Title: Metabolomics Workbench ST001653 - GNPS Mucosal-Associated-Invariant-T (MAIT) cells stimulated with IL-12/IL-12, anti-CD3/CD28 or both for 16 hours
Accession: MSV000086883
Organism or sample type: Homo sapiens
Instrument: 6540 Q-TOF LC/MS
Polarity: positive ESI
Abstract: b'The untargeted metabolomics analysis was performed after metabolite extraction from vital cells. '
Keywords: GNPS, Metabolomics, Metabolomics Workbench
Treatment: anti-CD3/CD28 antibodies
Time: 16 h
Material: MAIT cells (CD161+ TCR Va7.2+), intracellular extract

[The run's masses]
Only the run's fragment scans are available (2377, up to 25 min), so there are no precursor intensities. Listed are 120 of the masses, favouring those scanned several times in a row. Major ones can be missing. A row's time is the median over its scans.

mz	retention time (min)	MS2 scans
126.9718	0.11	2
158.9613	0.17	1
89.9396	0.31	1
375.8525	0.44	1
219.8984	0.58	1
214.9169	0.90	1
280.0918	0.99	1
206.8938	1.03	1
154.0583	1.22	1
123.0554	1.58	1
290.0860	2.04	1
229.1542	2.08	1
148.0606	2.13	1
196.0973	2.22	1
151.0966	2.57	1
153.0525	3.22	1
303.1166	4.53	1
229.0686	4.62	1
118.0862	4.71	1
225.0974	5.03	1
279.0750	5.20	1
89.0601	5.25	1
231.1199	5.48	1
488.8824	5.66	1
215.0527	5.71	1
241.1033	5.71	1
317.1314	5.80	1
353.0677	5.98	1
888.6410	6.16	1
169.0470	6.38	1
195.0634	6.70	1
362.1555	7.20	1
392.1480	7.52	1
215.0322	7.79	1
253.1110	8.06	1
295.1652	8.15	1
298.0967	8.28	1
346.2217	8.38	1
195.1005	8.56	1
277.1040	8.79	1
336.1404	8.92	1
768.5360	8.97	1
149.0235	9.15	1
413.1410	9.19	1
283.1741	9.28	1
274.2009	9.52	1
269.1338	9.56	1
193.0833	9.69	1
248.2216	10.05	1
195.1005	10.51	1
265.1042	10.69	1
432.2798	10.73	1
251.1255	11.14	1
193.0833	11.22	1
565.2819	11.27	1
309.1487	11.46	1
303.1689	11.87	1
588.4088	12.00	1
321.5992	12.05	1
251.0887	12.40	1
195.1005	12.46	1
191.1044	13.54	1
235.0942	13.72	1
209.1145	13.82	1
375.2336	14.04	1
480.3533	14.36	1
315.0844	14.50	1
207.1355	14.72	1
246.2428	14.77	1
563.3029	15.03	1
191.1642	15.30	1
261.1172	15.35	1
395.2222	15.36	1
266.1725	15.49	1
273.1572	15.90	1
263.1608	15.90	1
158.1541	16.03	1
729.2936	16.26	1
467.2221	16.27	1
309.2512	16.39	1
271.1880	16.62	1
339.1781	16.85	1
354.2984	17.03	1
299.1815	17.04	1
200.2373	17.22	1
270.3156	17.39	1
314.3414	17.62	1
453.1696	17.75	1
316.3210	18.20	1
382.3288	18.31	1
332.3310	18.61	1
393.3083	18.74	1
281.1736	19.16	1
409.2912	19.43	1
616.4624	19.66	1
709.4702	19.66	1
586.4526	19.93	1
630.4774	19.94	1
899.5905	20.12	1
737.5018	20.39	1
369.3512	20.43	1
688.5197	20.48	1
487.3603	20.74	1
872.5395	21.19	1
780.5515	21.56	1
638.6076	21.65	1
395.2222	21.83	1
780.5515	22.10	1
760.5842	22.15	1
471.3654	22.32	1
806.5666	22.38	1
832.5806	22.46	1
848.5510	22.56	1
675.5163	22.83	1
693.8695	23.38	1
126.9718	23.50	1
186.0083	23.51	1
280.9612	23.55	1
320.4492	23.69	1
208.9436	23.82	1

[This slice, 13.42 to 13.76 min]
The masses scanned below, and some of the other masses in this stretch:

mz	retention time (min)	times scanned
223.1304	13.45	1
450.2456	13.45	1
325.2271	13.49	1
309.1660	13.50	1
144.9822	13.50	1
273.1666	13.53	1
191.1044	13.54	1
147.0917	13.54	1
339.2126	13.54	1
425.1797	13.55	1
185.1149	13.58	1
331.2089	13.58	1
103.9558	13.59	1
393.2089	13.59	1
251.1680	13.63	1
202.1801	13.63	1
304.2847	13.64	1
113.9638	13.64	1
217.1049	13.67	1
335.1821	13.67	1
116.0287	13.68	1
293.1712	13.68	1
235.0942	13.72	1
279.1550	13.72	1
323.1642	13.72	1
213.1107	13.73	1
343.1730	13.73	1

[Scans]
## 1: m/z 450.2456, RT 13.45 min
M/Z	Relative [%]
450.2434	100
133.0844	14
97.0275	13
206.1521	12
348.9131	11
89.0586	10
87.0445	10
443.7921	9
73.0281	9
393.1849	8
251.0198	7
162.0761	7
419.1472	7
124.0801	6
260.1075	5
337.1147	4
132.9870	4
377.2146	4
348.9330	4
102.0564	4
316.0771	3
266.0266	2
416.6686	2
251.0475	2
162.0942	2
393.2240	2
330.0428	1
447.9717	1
Low-mass fragments fit 87.0445 C4H7O2+, 73.0281 C3H5O2+.

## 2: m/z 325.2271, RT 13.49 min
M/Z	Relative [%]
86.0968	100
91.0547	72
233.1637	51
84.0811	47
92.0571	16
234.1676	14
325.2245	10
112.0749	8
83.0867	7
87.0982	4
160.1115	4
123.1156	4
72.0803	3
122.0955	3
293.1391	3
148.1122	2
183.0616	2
Denatonium, C21H29N2O, [M]+, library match (level 2). SMILES c1cccc(C[N+](CC)(CC)CC(=O)Nc2c(C)cccc2C)c1. (Organic acids and derivatives / Carboxylic acids and derivatives).
Assigned peaks: 84.0811 = C5H10N+; 86.0968 = C5H12N+; 91.0547 = C7H7+ benzyl/tropylium; 112.0749 = C6H10NO+; 233.1637 = C14H21N2O+; 325.2245 = C21H29N2O+ (precursor)

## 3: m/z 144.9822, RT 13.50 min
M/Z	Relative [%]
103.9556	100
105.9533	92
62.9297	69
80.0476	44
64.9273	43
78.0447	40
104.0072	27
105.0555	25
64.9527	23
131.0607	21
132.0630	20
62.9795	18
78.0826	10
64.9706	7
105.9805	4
Reads as inorganic or metal-containing ion.

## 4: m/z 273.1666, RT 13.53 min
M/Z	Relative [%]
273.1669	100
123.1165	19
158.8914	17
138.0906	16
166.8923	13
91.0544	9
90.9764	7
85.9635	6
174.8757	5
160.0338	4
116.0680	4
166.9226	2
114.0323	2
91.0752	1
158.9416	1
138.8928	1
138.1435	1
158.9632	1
Low-mass fragments fit 123.1165 C9H15+, 91.0752 C4H11O2+, 91.0544 C7H7+. Possible markers: 91.0544 (benzyl or tropylium).

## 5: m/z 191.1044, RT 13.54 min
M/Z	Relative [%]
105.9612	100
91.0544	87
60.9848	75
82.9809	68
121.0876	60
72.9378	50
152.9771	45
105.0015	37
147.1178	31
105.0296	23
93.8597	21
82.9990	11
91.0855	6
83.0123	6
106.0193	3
Best ion formula, uncertain: C10H16NaO2+. A better scan would help confirm this. Much of the strong signal is not assigned to this ion.

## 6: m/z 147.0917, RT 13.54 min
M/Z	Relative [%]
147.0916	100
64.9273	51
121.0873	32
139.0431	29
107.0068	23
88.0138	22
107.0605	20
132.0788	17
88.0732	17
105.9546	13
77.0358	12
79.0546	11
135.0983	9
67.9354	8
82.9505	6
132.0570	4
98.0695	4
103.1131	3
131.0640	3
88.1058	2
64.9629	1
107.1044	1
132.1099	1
Best ion formula, uncertain: C9H11N2+. A better scan would help confirm this. Much of the strong signal is not assigned to this ion.

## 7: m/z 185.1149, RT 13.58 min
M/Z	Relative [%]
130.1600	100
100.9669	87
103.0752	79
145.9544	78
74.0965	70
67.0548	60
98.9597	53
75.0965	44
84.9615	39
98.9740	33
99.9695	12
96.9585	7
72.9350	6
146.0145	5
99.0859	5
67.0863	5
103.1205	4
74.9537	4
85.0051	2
Low-mass fragments fit 74.0965 C4H12N+.

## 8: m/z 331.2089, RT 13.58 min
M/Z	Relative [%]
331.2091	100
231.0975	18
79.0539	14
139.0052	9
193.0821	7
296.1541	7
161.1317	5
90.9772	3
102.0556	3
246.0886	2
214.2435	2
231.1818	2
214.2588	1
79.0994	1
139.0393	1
Low-mass fragments fit 161.1317 C12H17+, 102.0556 C4H8NO2+, 79.0539 C6H7+.

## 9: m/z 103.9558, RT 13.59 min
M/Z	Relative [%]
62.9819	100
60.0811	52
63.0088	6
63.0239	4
Reads as inorganic or metal-containing ion. A better scan would help confirm this.

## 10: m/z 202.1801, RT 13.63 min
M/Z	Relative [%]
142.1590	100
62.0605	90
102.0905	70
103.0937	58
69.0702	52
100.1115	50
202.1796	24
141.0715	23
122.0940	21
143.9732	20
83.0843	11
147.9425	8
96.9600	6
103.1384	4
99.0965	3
Ion formula C11H24NO2+; adduct and structure open.
Assigned peaks: 62.0605 = C2H8NO+; 69.0702 = C5H9+; 100.1115 = C6H14N+; 102.0905 = C5H12NO+; 142.1590 = C9H20N+; 202.1796 = C11H24NO2+ (precursor)

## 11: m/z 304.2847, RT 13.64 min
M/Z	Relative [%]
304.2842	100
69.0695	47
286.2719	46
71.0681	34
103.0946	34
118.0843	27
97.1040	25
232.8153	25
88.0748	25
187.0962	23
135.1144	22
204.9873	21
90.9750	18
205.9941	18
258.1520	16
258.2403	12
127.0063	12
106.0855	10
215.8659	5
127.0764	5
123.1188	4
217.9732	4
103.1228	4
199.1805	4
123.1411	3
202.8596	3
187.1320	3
Best ion formula, uncertain: C17H38NO3+. Much of the strong signal is not assigned to this ion.

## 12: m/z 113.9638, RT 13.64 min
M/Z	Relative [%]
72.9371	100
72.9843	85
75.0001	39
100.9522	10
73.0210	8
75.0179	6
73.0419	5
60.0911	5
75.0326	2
Reads as inorganic or metal-containing ion.

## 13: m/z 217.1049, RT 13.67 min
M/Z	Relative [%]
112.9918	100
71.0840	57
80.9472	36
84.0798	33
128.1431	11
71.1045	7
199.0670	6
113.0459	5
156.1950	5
Low-mass fragments fit 84.0798 C5H10N+. Possible markers: 84.0798 (lysine or pipecolate immonium).

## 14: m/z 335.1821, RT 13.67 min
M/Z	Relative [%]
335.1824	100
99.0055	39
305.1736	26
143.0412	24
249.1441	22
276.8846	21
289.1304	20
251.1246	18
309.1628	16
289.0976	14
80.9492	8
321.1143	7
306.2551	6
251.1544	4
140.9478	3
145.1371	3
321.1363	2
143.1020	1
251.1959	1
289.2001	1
Best ion formula, uncertain: C17H28NaO5+.

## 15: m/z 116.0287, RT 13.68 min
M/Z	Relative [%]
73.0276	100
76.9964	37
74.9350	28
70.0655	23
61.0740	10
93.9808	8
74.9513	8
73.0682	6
No confident match or formula.

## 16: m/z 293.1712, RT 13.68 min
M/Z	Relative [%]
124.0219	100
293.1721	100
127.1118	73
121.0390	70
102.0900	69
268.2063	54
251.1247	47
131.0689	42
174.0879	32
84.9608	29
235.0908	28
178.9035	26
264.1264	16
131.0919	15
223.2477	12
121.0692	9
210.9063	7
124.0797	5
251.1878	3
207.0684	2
Losses from the precursor: C3H6 to 251.1247. Low-mass fragments fit 127.1118 C8H15O+.

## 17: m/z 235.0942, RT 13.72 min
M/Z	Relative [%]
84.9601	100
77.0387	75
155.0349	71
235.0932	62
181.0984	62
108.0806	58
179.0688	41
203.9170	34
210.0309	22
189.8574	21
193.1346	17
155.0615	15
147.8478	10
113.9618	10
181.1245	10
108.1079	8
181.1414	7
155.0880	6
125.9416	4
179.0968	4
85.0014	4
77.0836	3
Best ion formula, uncertain: C11H16NaO4+. Another ion of the same compound would help confirm this. Much of the strong signal is not assigned to this ion.

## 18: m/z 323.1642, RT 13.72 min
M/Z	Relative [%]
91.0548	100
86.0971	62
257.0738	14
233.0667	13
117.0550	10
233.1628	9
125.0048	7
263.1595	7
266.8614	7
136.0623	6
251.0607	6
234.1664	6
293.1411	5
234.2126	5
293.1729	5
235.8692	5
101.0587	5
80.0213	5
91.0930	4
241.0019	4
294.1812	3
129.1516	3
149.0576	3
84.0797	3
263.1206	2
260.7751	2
Low-mass fragments fit 117.0550 C5H9O3+, 91.0548 C7H7+, 86.0971 C5H12N+. Possible markers: 91.0548 (benzyl or tropylium), 86.0971 (leucine or isoleucine immonium).

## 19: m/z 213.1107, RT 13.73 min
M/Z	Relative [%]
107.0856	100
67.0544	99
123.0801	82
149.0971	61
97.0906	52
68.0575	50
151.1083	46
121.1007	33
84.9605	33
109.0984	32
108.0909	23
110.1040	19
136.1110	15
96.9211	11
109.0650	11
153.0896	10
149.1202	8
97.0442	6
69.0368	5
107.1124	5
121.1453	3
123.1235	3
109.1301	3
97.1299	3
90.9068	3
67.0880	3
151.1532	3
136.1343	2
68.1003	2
Ion formula C11H17O4+; adduct and structure open. A better scan would help confirm this.

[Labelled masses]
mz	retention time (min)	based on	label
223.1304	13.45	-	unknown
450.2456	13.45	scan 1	unknown
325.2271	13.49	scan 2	putatively Denatonium, C21H29N2O [M]+, usually a lab contaminant
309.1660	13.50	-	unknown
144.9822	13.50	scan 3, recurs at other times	probably an inorganic or metal-containing ion (perhaps background, or a peak's tail)
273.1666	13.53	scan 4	unknown
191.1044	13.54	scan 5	tentatively C10H16NaO2+ (the spectrum may be mixed)
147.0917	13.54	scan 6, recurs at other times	tentatively C9H11N2+ (the spectrum may be mixed) (perhaps background, or a peak's tail)
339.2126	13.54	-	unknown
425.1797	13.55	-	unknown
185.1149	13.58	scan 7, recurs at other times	unknown (perhaps background, or a peak's tail)
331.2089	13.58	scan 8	unknown
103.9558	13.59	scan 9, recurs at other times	probably an inorganic or metal-containing ion (perhaps background, or a peak's tail)
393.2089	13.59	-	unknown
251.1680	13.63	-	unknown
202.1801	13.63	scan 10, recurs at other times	C11H24NO2+ (perhaps background, or a peak's tail)
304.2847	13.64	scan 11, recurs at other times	tentatively C17H38NO3+ (the spectrum may be mixed) (perhaps background, or a peak's tail)
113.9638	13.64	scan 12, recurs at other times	probably an inorganic or metal-containing ion (perhaps background, or a peak's tail)
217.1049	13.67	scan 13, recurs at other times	unknown (perhaps background, or a peak's tail)
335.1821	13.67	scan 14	tentatively C17H28NaO5+
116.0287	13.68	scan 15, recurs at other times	unknown (perhaps background, or a peak's tail)
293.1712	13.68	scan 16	unknown
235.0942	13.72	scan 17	tentatively C11H16NaO4+ (the spectrum may be mixed)
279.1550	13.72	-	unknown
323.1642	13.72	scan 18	unknown
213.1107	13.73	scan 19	probably C11H17O4+
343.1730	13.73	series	likely an ethoxylated polymer, in a series with steps of C2H4O